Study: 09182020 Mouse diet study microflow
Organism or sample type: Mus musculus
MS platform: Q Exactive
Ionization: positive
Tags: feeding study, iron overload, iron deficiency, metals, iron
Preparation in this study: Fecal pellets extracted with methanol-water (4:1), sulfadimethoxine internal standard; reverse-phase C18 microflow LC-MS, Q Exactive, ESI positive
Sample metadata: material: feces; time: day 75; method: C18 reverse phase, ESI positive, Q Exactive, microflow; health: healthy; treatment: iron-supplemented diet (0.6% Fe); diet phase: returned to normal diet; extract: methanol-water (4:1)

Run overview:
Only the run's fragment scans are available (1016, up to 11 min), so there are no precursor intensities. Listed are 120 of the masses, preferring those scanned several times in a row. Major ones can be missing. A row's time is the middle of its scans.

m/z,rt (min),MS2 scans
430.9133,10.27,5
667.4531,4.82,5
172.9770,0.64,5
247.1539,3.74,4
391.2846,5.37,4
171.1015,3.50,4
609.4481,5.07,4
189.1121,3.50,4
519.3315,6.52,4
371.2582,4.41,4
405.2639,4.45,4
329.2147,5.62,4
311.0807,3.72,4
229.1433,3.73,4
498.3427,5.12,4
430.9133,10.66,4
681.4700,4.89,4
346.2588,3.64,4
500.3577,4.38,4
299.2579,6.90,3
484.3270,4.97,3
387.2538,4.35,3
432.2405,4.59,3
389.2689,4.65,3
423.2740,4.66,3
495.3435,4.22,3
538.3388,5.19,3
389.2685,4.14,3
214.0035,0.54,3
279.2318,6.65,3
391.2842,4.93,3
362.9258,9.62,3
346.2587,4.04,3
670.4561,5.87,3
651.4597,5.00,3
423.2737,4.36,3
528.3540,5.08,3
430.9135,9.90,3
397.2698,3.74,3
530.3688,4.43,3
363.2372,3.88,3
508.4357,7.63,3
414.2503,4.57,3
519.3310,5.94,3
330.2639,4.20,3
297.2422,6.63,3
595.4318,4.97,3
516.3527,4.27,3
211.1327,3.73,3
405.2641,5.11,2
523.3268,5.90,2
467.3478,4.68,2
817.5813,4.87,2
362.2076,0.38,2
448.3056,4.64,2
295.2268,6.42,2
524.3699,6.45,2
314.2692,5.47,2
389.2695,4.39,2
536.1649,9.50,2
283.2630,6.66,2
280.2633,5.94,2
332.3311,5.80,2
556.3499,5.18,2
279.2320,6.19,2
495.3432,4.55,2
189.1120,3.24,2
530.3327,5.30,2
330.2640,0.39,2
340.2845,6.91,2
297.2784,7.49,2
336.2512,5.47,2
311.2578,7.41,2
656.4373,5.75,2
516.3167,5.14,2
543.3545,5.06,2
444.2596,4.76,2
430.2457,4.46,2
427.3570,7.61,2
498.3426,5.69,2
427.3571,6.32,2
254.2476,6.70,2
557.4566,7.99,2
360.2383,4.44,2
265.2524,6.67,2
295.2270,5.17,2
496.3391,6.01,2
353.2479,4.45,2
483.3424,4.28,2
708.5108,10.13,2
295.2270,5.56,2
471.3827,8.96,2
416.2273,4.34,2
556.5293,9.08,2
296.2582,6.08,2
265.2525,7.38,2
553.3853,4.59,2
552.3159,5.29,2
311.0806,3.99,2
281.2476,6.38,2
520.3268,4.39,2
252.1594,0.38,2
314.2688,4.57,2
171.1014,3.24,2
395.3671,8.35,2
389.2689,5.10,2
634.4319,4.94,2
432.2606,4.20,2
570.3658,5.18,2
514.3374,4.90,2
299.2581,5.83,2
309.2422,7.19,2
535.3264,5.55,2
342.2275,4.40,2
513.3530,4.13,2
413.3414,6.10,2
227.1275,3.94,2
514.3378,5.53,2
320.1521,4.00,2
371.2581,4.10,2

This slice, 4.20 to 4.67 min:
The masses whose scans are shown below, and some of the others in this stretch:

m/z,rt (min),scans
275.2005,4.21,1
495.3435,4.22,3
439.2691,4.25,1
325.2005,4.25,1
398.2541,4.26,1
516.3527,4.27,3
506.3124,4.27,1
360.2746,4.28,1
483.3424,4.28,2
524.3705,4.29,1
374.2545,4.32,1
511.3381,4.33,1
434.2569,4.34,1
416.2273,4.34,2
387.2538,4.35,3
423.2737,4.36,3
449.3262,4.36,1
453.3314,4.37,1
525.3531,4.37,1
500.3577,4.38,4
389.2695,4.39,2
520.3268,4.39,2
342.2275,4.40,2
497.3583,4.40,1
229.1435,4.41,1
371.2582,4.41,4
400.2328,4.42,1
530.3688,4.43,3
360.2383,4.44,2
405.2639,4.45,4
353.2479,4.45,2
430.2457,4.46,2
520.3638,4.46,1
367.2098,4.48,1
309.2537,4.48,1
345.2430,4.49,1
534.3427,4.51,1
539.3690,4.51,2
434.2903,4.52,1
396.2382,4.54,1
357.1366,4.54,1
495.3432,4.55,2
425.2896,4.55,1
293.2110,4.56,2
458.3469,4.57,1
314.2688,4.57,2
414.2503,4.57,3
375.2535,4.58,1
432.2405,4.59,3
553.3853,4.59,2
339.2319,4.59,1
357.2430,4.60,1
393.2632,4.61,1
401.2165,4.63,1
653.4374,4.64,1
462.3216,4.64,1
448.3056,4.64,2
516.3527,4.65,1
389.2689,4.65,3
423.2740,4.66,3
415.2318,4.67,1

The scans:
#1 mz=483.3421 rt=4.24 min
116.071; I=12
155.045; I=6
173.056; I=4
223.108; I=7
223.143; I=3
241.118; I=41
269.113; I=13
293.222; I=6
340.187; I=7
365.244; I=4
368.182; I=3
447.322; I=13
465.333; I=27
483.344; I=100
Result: Composition C26H47N2O6+; not identified further. (p = 0.94).
Chance of each structure for C26H46N2O6 [M+H]+:
- COC(C(=O)NC1CCCCN(CCC2CCCCC2)C1=O)C(O)C(O)C(O)C=CC(C)(C)C (in silico), p=0.11
- none of these, p=0.89
Annotated peaks:
- m/z 116.071 C5H10NO2+
- m/z 155.045 C6H7N2O3+
- m/z 173.056 C6H9N2O4+
- m/z 223.108 C11H15N2O3+
- m/z 241.118 C11H17N2O4+
- m/z 269.113 C12H17N2O5+
- m/z 365.244 C20H33N2O4+ (C6H14O2 lost)
- m/z 447.322 C26H43N2O4+ (2 H2O lost)
- m/z 465.333 C26H45N2O5+ (H2O lost)
- m/z 483.344 C26H47N2O6+ precursor

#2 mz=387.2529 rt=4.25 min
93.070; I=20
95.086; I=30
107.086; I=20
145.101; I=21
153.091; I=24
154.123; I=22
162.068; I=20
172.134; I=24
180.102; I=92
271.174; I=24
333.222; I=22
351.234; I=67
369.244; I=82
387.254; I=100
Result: Composition C24H35O4+; not identified further. (p = 1.00). Class: Steroids and steroid derivatives.
Chance of each structure:
- CC(CCC(=O)O)C1CCC2C3C(O)CC4CC(O)CCC4(C)C3C(=O)C(O)C12C as [M+H-2H2O]+, p=0.08
- CC(CCC(=O)O)C1CCC2C3C(=O)C(O)C4CC(O)CCC4(C)C3CC(O)C12C as [M+H-2H2O]+, p=0.05
- 3a-7,12-diketo-cholanic-acid, CC(CCC(=O)O)C1CCC2C3C(=O)CC4CC(O)CCC4(C)C3CC(=O)C12C as [M+H-H2O]+, p=0.03
- none of these, p=0.84
Annotated peaks:
- m/z 93.070 C7H9+
- m/z 95.086 C7H11+
- m/z 107.086 C8H11+
- m/z 145.101 C11H13+
- m/z 153.091 C9H13O2+
- m/z 162.068 C10H10O2+•
- m/z 333.222 C24H29O+ (3 H2O lost)
- m/z 351.234 C24H31O2+ (2 H2O lost)
- m/z 369.244 C24H33O3+ (H2O lost)
- m/z 387.254 C24H35O4+ precursor

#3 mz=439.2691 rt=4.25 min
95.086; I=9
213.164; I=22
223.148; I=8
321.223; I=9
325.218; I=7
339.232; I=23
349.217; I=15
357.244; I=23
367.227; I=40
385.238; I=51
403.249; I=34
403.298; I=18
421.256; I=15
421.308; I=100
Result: Likely formula C24H38O7 ([M+H]+, ion C24H39O7+). (p = 0.92). Class: Steroids and steroid derivatives.
Annotated peaks:
- m/z 95.086 C7H11+
- m/z 213.164 C16H21+
- m/z 223.148 C17H19+
- m/z 321.223 C23H29O+
- m/z 325.218 C22H29O2+
- m/z 339.232 C23H31O2+
- m/z 349.217 C24H29O2+
- m/z 357.244 C23H33O3+
- m/z 367.227 C24H31O3+
- m/z 385.238 C24H33O4+ (3 H2O lost)
- m/z 403.249 C24H35O5+ (2 H2O lost)

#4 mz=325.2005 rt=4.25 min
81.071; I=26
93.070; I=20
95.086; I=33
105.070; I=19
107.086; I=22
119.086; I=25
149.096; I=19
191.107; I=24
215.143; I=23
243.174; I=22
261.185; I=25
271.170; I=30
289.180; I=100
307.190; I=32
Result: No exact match. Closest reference: FA 18:2;O3 ([M+H-H2O]+ 311.2217), shifted by +13.9793 (+O -H2). Ion formula C18H29O5+. The formula is firmer than the structure.
Annotated peaks:
- m/z 81.071 C6H9+
- m/z 93.070 C7H9+
- m/z 95.086 C7H11+
- m/z 105.070 C8H9+
- m/z 107.086 C8H11+
- m/z 119.086 C9H11+
- m/z 149.096 C10H13O+ (C8H16O4 lost)
- m/z 191.107 C12H15O2+ (C6H14O3 lost)
- m/z 243.174 C17H23O+
- m/z 271.170 C18H23O2+ (3 H2O lost)
- m/z 289.180 C18H25O3+ (2 H2O lost)
- m/z 307.190 C18H27O4+ (H2O lost)

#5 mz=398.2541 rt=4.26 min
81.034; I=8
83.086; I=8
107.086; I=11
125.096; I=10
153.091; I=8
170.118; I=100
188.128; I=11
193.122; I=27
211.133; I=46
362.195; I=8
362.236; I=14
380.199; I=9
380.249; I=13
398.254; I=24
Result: Ion formula probably C21H36NO6+. (p = 0.88).
Annotated peaks:
- m/z 81.034 C5H5O+
- m/z 83.086 C6H11+
- m/z 107.086 C8H11+
- m/z 125.096 C8H13O+
- m/z 153.091 C9H13O2+
- m/z 170.118 C9H16NO2+
- m/z 188.128 C9H18NO3+
- m/z 193.122 C12H17O2+
- m/z 211.133 C12H19O3+ (C9H17NO3 lost)
- m/z 398.254 C21H36NO6+ precursor

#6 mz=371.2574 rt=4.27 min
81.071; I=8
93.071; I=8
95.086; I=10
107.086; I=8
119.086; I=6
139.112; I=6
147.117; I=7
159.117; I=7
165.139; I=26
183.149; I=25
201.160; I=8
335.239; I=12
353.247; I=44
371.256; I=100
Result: Mass differences fit H2O to 353.247. Small ions: 165.139 C10H17N2+, 159.117 C12H15+, 147.117 C11H15+, 139.112 C9H15O+, 119.086 C9H11+, 107.086 C8H11+, 95.086 C7H11+, 93.071 C7H9+, 81.071 C6H9+. No formula scored well. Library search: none.

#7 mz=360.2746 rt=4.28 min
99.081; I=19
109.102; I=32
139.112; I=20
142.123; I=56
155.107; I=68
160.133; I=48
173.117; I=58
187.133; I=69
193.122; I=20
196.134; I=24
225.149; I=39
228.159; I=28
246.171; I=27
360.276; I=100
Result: Likely formula C19H37NO5 ([M+H]+, ion C19H38NO5+). (p = 0.87). Class: Fatty Acyls.
Annotated peaks:
- m/z 99.081 C6H11O+
- m/z 109.102 C8H13+
- m/z 139.112 C9H15O+
- m/z 142.123 C8H16NO+
- m/z 155.107 C9H15O2+
- m/z 160.133 C8H18NO2+
- m/z 173.117 C9H17O3+ (C10H21NO2 lost)
- m/z 187.133 C10H19O3+ (C9H19NO2 lost)
- m/z 193.122 C12H17O2+
- m/z 196.134 C11H18NO2+
- m/z 246.171 C12H24NO4+ (C7H14O lost)
- m/z 360.276 C19H38NO5+ precursor

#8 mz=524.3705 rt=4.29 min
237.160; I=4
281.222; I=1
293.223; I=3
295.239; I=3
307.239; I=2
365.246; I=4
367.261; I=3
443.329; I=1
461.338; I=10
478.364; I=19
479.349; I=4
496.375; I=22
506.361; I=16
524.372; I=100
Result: Mass differences fit H2O to 506.361, CH3NO to 479.349. Ranked ion formulas (unconfirmed): C28H50N3O6+ 0.35. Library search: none.

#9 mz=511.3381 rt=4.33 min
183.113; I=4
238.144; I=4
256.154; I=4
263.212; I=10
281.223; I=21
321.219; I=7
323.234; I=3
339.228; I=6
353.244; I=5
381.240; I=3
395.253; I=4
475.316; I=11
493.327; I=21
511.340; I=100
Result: Composition C27H47N2O7+; not identified further. (p = 0.92).
Annotated peaks:
- m/z 183.113 C9H15N2O2+
- m/z 238.144 C13H20NO3+
- m/z 263.212 C16H27N2O+
- m/z 281.223 C16H29N2O2+
- m/z 321.219 C18H29N2O3+ (C9H18O4 lost)
- m/z 323.234 C18H31N2O3+ (C9H16O4 lost)
- m/z 339.228 C18H31N2O4+ (C9H16O3 lost)
- m/z 353.244 C19H33N2O4+ (C8H14O3 lost)
- m/z 381.240 C20H33N2O5+ (C7H14O2 lost)
- m/z 475.316 C27H43N2O5+ (2 H2O lost)
- m/z 493.327 C27H45N2O6+ (H2O lost)
- m/z 511.340 C27H47N2O7+ precursor

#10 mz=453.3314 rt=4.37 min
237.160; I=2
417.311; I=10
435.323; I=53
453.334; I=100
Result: Ion formula probably C25H45N2O5+. (p = 0.74).
Annotated peaks:
- m/z 237.160 C13H21N2O2+
- m/z 435.323 C25H43N2O4+ (H2O lost)
- m/z 453.334 C25H45N2O5+ precursor

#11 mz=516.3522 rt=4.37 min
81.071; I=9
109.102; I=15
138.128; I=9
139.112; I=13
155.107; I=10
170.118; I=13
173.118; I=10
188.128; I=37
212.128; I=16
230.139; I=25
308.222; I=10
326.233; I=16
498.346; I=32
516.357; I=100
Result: Ion formula probably C27H50NO8+. (p = 0.88).
Annotated peaks:
- m/z 81.071 C6H9+
- m/z 109.102 C8H13+
- m/z 138.128 C9H16N+
- m/z 139.112 C9H15O+
- m/z 155.107 C9H15O2+
- m/z 170.118 C9H16NO2+
- m/z 173.118 C9H17O3+
- m/z 188.128 C9H18NO3+
- m/z 212.128 C11H18NO3+
- m/z 230.139 C11H20NO4+
- m/z 308.222 C18H30NO3+
- m/z 326.233 C18H32NO4+ (C9H18O4 lost)
- m/z 516.357 C27H50NO8+ precursor

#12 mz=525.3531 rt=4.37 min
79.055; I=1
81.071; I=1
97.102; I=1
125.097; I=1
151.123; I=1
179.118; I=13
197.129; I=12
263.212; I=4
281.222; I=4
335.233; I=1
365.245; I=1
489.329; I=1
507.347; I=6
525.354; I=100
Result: Small ions: 151.123 C9H15N2+, 125.097 C8H13O+, 97.102 C7H13+, 81.071 C6H9+. No formula scored well. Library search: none.

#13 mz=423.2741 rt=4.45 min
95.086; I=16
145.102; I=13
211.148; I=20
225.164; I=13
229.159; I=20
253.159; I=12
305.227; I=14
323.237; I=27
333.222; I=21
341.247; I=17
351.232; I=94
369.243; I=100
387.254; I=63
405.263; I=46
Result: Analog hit: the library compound | CCC(CO)OC(=O)CCC(C)C1CCC2C3C(=O)CC4CC(O)CCC4(C)C3CC(=O)C12C | [M+H]+ | delta -54.0470 | -C4H6. That gives C24H38O6 ([M+H]+). The link is tentative.
Annotated peaks:
- m/z 95.086 C7H11+
- m/z 145.102 C11H13+
- m/z 211.148 C16H19+
- m/z 229.159 C16H21O+ (C8H18O5 lost)
- m/z 305.227 C23H29+
- m/z 323.237 C23H31O+
- m/z 333.222 C24H29O+
- m/z 341.247 C23H33O2+
- m/z 351.232 C24H31O2+
- m/z 369.243 C24H33O3+ (3 H2O lost)
- m/z 387.254 C24H35O4+ (2 H2O lost)

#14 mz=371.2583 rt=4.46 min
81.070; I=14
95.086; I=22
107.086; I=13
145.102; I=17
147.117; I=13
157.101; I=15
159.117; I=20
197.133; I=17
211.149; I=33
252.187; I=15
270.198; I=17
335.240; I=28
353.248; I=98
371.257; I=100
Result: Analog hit: a known compound | CC(CCC(=O)O)C1CCC2C3C(O)CC4CC(=O)CCC4(C)C3CCC12C | [M+H-H2O]+ | delta -2.0157 | -H2. That gives C24H35O3+. The formula is firmer than the structure.
Annotated peaks:
- m/z 95.086 C7H11+
- m/z 107.086 C8H11+
- m/z 145.102 C11H13+
- m/z 147.117 C11H15+
- m/z 157.101 C12H13+
- m/z 159.117 C12H15+
- m/z 197.133 C15H17+ (C9H18O3 lost)
- m/z 211.149 C16H19+ (C8H16O3 lost)
- m/z 353.248 C24H33O2+ (H2O lost)
- m/z 371.257 C24H35O3+ precursor

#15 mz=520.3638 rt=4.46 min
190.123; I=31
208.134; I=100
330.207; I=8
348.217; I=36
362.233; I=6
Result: Ranked ion formulas (unconfirmed): C30H50NO6+ 0.78. Under C30H50NO6+: assigned product ions: 362.233 C21H32NO4+, 348.217 C20H30NO4+, 330.207 C20H28NO3+, 208.134 C12H18NO2+, 190.123 C12H16NO+. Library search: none.

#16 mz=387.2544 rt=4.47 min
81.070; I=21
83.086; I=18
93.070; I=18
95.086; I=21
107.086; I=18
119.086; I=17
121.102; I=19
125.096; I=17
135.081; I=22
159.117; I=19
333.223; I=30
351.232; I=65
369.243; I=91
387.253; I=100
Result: Appears at about the same time as scan 13, and the two masses fit one molecule, C24H38O6, as [M+H]+ there and [M+H-2H2O]+ here. So this ion is probably C24H35O4+.
Annotated peaks:
- m/z 81.070 C6H9+
- m/z 83.086 C6H11+
- m/z 93.070 C7H9+
- m/z 95.086 C7H11+
- m/z 107.086 C8H11+
- m/z 119.086 C9H11+
- m/z 125.096 C8H13O+
- m/z 135.081 C9H11O+
- m/z 159.117 C12H15+
- m/z 333.223 C24H29O+ (3 H2O lost)
- m/z 351.232 C24H31O2+ (2 H2O lost)
- m/z 369.243 C24H33O3+ (H2O lost)
- m/z 387.253 C24H35O4+ precursor

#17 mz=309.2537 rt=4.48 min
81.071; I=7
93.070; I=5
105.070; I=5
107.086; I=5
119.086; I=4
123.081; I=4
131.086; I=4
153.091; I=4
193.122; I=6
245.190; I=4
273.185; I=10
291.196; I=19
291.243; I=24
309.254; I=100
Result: Ion formula probably C18H33N2O2+. (p = 0.65).
Annotated peaks:
- m/z 81.071 C6H9+
- m/z 93.070 C7H9+
- m/z 105.070 C8H9+
- m/z 107.086 C8H11+
- m/z 119.086 C9H11+ (C9H22N2O2 lost)
- m/z 123.081 C8H11O+ (C10H22N2O lost)
- m/z 131.086 C10H11+
- m/z 153.091 C9H13O2+ (C9H20N2 lost)
- m/z 193.122 C12H17O2+ (C6H16N2 lost)
- m/z 245.190 C17H25O+
- m/z 291.243 C18H31N2O+ (H2O lost)
- m/z 309.254 C18H33N2O2+ precursor

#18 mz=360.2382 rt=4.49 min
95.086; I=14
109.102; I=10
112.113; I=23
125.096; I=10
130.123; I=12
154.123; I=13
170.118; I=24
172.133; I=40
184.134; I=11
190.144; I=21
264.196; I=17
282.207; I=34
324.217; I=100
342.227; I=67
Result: Likely formula C18H33NO6 ([M+H]+, ion C18H34NO6+). (p = 0.98).
Annotated peaks:
- m/z 95.086 C7H11+
- m/z 109.102 C8H13+
- m/z 112.113 C7H14N+
- m/z 125.096 C8H13O+
- m/z 130.123 C7H16NO+
- m/z 154.123 C9H16NO+
- m/z 170.118 C9H16NO2+ (C9H18O4 lost)
- m/z 172.133 C9H18NO2+ (C9H16O4 lost)
- m/z 184.134 C10H18NO2+ (C8H16O4 lost)
- m/z 190.144 C9H20NO3+ (C9H14O3 lost)
- m/z 264.196 C16H26NO2+
- m/z 282.207 C16H28NO3+ (C2H6O3 lost)
- m/z 324.217 C18H30NO4+ (2 H2O lost)

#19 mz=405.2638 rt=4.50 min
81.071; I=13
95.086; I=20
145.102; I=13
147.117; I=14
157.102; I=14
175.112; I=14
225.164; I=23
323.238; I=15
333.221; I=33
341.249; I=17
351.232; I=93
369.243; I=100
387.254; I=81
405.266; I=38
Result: Composition C24H37O5+; not identified further. (p = 1.00). Class: Steroids and steroid derivatives.
Annotated peaks:
- m/z 81.071 C6H9+
- m/z 95.086 C7H11+
- m/z 145.102 C11H13+
- m/z 147.117 C11H15+
- m/z 157.102 C12H13+
- m/z 175.112 C12H15O+
- m/z 225.164 C17H21+ (C7H16O5 lost)
- m/z 323.238 C23H31O+
- m/z 341.249 C23H33O2+ (CH2O2 + H2O lost)
- m/z 351.232 C24H31O2+ (3 H2O lost)
- m/z 369.243 C24H33O3+ (2 H2O lost)
- m/z 387.254 C24H35O4+ (H2O lost)
- m/z 405.266 C24H37O5+ precursor

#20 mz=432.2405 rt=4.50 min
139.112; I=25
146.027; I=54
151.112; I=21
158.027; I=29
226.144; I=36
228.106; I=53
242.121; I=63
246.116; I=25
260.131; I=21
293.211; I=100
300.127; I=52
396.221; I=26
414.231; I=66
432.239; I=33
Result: Likely formula C21H37NO6S ([M+H]+, ion C21H38NO6S+). (p = 0.90).
Annotated peaks:
- m/z 139.112 C9H15O+
- m/z 146.027 C5H8NO2S+
- m/z 151.112 C10H15O+
- m/z 158.027 C6H8NO2S+
- m/z 226.144 C12H20NO3+
- m/z 228.106 C11H18NO2S+
- m/z 242.121 C12H20NO2S+ (C9H18O4 lost)
- m/z 246.116 C11H20NO3S+ (C10H18O3 lost)
- m/z 260.131 C12H22NO3S+ (C9H16O3 lost)
- m/z 293.211 C18H29O3+ (C3H9NO3S lost)
- m/z 300.127 C14H22NO4S+ (C7H16O2 lost)
- m/z 396.221 C21H34NO4S+ (2 H2O lost)
- m/z 414.231 C21H36NO5S+ (H2O lost)
- m/z 432.239 C21H38NO6S+ precursor

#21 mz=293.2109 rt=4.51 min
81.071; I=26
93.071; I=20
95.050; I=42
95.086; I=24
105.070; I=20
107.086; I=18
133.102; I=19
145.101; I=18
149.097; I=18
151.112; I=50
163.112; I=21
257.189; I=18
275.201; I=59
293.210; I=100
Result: Composition C18H29O3+; not identified further. (p = 1.00).
Annotated peaks:
- m/z 81.071 C6H9+
- m/z 93.071 C7H9+
- m/z 95.050 C6H7O+ (C12H22O2 lost)
- m/z 95.086 C7H11+ (C11H18O3 lost)
- m/z 105.070 C8H9+ (C10H20O3 lost)
- m/z 107.086 C8H11+ (C10H18O3 lost)
- m/z 145.101 C11H13+ (C7H16O3 lost)
- m/z 149.097 C10H13O+ (C8H16O2 lost)
- m/z 151.112 C10H15O+ (C8H14O2 lost)
- m/z 163.112 C11H15O+ (C7H14O2 lost)
- m/z 275.201 C18H27O2+ (H2O lost)
- m/z 293.210 C18H29O3+ precursor

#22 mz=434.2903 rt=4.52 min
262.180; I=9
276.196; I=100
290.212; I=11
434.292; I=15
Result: Level 4: C25H40NO5+.
Annotated peaks:
- m/z 262.180 C16H24NO2+ (C9H16O3 lost)
- m/z 276.196 C17H26NO2+ (C8H14O3 lost)
- m/z 290.212 C18H28NO2+ (C7H12O3 lost)
- m/z 434.292 C25H40NO5+ precursor

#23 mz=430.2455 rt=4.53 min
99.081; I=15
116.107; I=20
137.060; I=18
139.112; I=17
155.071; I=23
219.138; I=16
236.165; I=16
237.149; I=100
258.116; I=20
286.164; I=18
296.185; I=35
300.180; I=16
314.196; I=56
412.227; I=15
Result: Small ions: 155.071 C8H11O3+, 139.112 C9H15O+, 137.060 C8H9O2+, 116.107 C6H14NO+, 99.081 C6H11O+. No formula scored well. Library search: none.

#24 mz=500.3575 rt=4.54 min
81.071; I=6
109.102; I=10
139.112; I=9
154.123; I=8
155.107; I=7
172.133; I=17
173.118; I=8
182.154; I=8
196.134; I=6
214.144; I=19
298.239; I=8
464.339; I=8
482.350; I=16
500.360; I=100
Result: Ion formula probably C27H50NO7+. A better scan would help confirm this. (p = 0.71).
Annotated peaks:
- m/z 81.071 C6H9+
- m/z 109.102 C8H13+
- m/z 139.112 C9H15O+
- m/z 154.123 C9H16NO+
- m/z 155.107 C9H15O2+
- m/z 172.133 C9H18NO2+
- m/z 173.118 C9H17O3+
- m/z 182.154 C11H20NO+
- m/z 196.134 C11H18NO2+
- m/z 214.144 C11H20NO3+
- m/z 298.239 C17H32NO3+
- m/z 464.339 C27H46NO5+ (2 H2O lost)
- m/z 482.350 C27H48NO6+ (H2O lost)
- m/z 500.360 C27H50NO7+ precursor

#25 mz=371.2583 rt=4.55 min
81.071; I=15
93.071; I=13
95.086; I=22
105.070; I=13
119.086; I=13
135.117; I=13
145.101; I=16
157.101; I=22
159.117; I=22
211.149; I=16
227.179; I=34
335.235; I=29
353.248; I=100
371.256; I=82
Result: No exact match. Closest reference: Muricholic acid, CC(CCC(=O)O)C1CCC2C3C(O)C(O)C4CC(O)CCC4(C)C3CCC12C ([M+H-2H2O]+ 373.2737), shifted by -2.0157 (-H2). That gives C24H35O3+. The formula is firmer than the structure.
Annotated peaks:
- m/z 81.071 C6H9+
- m/z 93.071 C7H9+
- m/z 95.086 C7H11+
- m/z 105.070 C8H9+
- m/z 119.086 C9H11+
- m/z 135.117 C10H15+
- m/z 145.101 C11H13+
- m/z 157.101 C12H13+
- m/z 159.117 C12H15+
- m/z 211.149 C16H19+ (C8H16O3 lost)
- m/z 227.179 C17H23+ (C7H12O3 lost)
- m/z 353.248 C24H33O2+ (H2O lost)
- m/z 371.256 C24H35O3+ precursor

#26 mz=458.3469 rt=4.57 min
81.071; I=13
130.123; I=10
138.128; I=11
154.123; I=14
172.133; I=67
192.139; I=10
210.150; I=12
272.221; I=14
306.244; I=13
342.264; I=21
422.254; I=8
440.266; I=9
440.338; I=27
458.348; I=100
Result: Composition C25H48NO6+; not identified further. (p = 0.92).
Annotated peaks:
- m/z 81.071 C6H9+
- m/z 130.123 C7H16NO+
- m/z 138.128 C9H16N+
- m/z 154.123 C9H16NO+
- m/z 172.133 C9H18NO2+
- m/z 192.139 C12H18NO+
- m/z 210.150 C12H20NO2+
- m/z 342.264 C19H36NO4+ (C6H12O2 lost)
- m/z 440.338 C25H46NO5+ (H2O lost)
- m/z 458.348 C25H48NO6+ precursor

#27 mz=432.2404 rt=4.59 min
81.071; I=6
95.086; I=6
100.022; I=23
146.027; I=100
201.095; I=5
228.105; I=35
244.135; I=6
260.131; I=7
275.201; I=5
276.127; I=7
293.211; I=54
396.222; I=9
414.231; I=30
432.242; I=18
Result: Likely formula C21H37NO6S ([M+H]+, ion C21H38NO6S+). (p = 0.90).
Chance of each structure for C21H37NO6S [M+H]+:
- CCCCCC(O)C(C=CC(=O)CCCCCCCC(=O)O)SCC(N)C(=O)O (in silico), p=0.13
- CCCCCC1OC1C(CC(=O)CCCCCCCC(=O)O)SCC(N)C(=O)O (in silico), p=0.07
- none of these, p=0.80
Annotated peaks:
- m/z 81.071 C6H9+
- m/z 95.086 C7H11+
- m/z 100.022 C4H6NS+
- m/z 146.027 C5H8NO2S+
- m/z 201.095 C10H17O2S+
- m/z 228.105 C11H18NO2S+
- m/z 260.131 C12H22NO3S+ (C9H16O3 lost)
- m/z 275.201 C18H27O2+
- m/z 276.127 C12H22NO4S+ (C9H16O2 lost)
- m/z 293.211 C18H29O3+ (C3H9NO3S lost)
- m/z 396.222 C21H34NO4S+ (2 H2O lost)
- m/z 432.242 C21H38NO6S+ precursor

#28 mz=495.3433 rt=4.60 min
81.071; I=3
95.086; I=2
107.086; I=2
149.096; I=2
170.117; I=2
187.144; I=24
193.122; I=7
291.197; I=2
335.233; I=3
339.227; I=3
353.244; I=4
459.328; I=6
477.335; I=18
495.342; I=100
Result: Mass differences fit H2O to 477.335. Ranked ion formulas (unconfirmed): C27H47N2O6+ 0.76. If right, neutral C27H46N2O6, [M+H]+. Under C27H47N2O6+: peaks explained: 477.335 C27H45N2O5+, 353.244 C19H33N2O4+, 335.233 C19H31N2O3+, 291.197 C18H27O3+, 193.122 C12H17O2+, 187.144 C9H19N2O2+, 170.117 C9H16NO2+, 149.096 C10H13O+, 107.086 C8H11+, 95.086 C7H11+, 81.071 C6H9+. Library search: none.

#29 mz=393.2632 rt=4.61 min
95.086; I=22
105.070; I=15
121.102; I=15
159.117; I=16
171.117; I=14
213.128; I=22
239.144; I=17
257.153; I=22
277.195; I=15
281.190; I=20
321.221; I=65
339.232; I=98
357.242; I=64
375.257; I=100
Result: Likely formula C23H36O5 ([M+H]+, ion C23H37O5+). (p = 0.90).
Chance of each structure for C23H36O5 [M+H]+:
- CC(CC(=O)O)C1CCC2C3C(=O)CC4CC(O)CCC4(C)C3CC(O)C12C, p=0.17
- 20,22-dihydrodigoxigenin, CC12CCC(O)CC1CCC1C2CC(O)C2(C)C(C3COC(=O)C3)CCC12O, p=0.12
- none of these, p=0.71
Annotated peaks:
- m/z 95.086 C7H11+
- m/z 105.070 C8H9+
- m/z 159.117 C12H15+
- m/z 171.117 C13H15+
- m/z 213.128 C15H17O+
- m/z 277.195 C21H25+
- m/z 281.190 C20H25O+
- m/z 339.232 C23H31O2+ (3 H2O lost)

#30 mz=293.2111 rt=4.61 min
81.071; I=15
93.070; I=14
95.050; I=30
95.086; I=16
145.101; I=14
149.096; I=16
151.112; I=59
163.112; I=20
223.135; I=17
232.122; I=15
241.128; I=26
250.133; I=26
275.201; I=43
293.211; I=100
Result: Composition C18H29O3+; not identified further. (p = 1.00).
Annotated peaks:
- m/z 81.071 C6H9+
- m/z 93.070 C7H9+
- m/z 95.050 C6H7O+ (C12H22O2 lost)
- m/z 95.086 C7H11+ (C11H18O3 lost)
- m/z 145.101 C11H13+ (C7H16O3 lost)
- m/z 149.096 C10H13O+ (C8H16O2 lost)
- m/z 151.112 C10H15O+ (C8H14O2 lost)
- m/z 163.112 C11H15O+ (C7H14O2 lost)
- m/z 275.201 C18H27O2+ (H2O lost)
- m/z 293.211 C18H29O3+ precursor

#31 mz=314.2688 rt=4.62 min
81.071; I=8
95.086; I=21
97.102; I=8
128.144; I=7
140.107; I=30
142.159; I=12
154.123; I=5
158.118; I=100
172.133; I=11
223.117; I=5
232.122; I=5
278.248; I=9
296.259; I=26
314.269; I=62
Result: Composition C18H36NO3+; not identified further. (p = 0.99).
Annotated peaks:
- m/z 81.071 C6H9+
- m/z 95.086 C7H11+
- m/z 97.102 C7H13+
- m/z 128.144 C8H18N+ (C10H18O3 lost)
- m/z 140.107 C8H14NO+ (C10H22O2 lost)
- m/z 142.159 C9H20N+ (C9H16O3 lost)
- m/z 154.123 C9H16NO+ (C9H20O2 lost)
- m/z 158.118 C8H16NO2+ (C10H20O lost)
- m/z 172.133 C9H18NO2+ (C9H18O lost)
- m/z 278.248 C18H32NO+ (2 H2O lost)
- m/z 296.259 C18H34NO2+ (H2O lost)
- m/z 314.269 C18H36NO3+ precursor

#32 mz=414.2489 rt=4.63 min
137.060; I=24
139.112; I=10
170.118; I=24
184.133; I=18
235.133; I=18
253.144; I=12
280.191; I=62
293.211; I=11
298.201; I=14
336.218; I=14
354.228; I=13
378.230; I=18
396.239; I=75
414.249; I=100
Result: C21H36NO7+ fits the precursor's mass; [M+H]+ of C21H35NO7. Structure not assigned.
Annotated peaks:
- m/z 137.060 C8H9O2+
- m/z 139.112 C9H15O+
- m/z 170.118 C9H16NO2+
- m/z 184.133 C10H18NO2+
- m/z 235.133 C14H19O3+ (C7H17NO4 lost)
- m/z 253.144 C14H21O4+ (C7H15NO3 lost)
- m/z 280.191 C16H26NO3+ (C5H10O4 lost)
- m/z 298.201 C16H28NO4+ (C5H8O3 lost)
- m/z 336.218 C19H30NO4+ (C2H6O3 lost)
- m/z 354.228 C19H32NO5+ (C2H4O2 lost)
- m/z 378.230 C21H32NO5+ (2 H2O lost)
- m/z 396.239 C21H34NO6+ (H2O lost)
- m/z 414.249 C21H36NO7+ precursor

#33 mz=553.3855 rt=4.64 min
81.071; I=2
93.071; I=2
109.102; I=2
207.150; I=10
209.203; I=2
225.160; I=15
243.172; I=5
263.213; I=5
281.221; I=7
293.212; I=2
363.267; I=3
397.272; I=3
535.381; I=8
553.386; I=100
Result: Small ions: 109.102 C8H13+. No formula scored well. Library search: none.

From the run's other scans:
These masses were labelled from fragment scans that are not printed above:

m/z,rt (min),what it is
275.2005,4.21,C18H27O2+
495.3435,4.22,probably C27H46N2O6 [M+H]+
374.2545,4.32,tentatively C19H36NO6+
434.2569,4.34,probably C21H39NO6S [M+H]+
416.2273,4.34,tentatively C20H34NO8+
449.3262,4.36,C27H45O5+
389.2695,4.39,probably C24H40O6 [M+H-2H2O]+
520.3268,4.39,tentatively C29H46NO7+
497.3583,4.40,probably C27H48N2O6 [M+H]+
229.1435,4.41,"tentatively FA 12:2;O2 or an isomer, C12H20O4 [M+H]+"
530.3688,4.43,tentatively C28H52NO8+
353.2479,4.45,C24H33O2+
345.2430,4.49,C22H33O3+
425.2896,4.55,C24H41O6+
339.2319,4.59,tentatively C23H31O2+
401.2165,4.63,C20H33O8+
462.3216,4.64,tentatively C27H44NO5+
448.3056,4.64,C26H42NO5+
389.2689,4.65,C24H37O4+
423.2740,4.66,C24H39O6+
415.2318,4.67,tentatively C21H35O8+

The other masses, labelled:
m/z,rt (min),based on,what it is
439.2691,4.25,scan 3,probably C24H38O7 [M+H]+
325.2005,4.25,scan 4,C18H29O5+
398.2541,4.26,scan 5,tentatively C21H36NO6+
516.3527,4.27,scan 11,tentatively C27H50NO8+
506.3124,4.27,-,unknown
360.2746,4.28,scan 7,probably C19H37NO5 [M+H]+
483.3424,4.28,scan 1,C26H47N2O6+
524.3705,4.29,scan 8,unknown
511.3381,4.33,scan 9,C27H47N2O7+
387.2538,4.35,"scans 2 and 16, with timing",probably [M+H-2H2O]+ of the molecule that gives 423.2737 (C24H38O6)
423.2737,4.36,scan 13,probably C24H38O6 [M+H]+
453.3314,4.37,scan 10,tentatively C25H45N2O5+
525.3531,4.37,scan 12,unknown
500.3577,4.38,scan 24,tentatively C27H50NO7+
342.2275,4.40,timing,probably [M+H-H2O]+ of the molecule that gives 360.2383 (C18H33NO6)
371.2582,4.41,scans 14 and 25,C24H35O3+
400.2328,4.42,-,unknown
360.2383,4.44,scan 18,probably C18H33NO6 [M+H]+
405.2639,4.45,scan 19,C24H37O5+
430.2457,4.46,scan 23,unknown
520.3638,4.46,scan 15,unknown
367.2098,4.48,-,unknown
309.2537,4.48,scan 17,tentatively C18H33N2O2+
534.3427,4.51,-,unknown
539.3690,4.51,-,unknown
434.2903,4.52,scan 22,C25H40NO5+
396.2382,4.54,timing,probably [M+H-H2O]+ of the molecule that gives 414.2503 (C21H35NO7)
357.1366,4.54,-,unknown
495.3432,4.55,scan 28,unknown
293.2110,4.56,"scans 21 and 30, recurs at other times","C18H29O3+ (perhaps background, or a peak's tail)"
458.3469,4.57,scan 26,C25H48NO6+
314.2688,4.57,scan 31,C18H36NO3+
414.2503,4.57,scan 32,probably C21H35NO7 [M+H]+
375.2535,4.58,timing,probably [M+H-H2O]+ of the molecule that gives 393.2632 (C23H36O5)
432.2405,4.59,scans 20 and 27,probably C21H37NO6S [M+H]+
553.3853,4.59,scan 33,unknown
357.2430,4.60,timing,probably [M+H-2H2O]+ of the molecule that gives 393.2632 (C23H36O5)
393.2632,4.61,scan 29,probably C23H36O5 [M+H]+
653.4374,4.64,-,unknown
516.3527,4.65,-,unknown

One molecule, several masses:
- At 4.36 min, 2 masses probably come from one molecule, C24H38O6: 423.2737 [M+H]+ and 387.2538 [M+H-2H2O]+.
- At 4.44 min, 2 masses probably come from one molecule, C18H33NO6: 360.2383 [M+H]+ and 342.2275 [M+H-H2O]+.
- At 4.57 min, 2 masses probably come from one molecule, C21H35NO7: 414.2503 [M+H]+ and 396.2382 [M+H-H2O]+.
- At 4.61 min, 3 masses probably come from one molecule, C23H36O5: 393.2632 [M+H]+, 375.2535 [M+H-H2O]+ and 357.2430 [M+H-2H2O]+.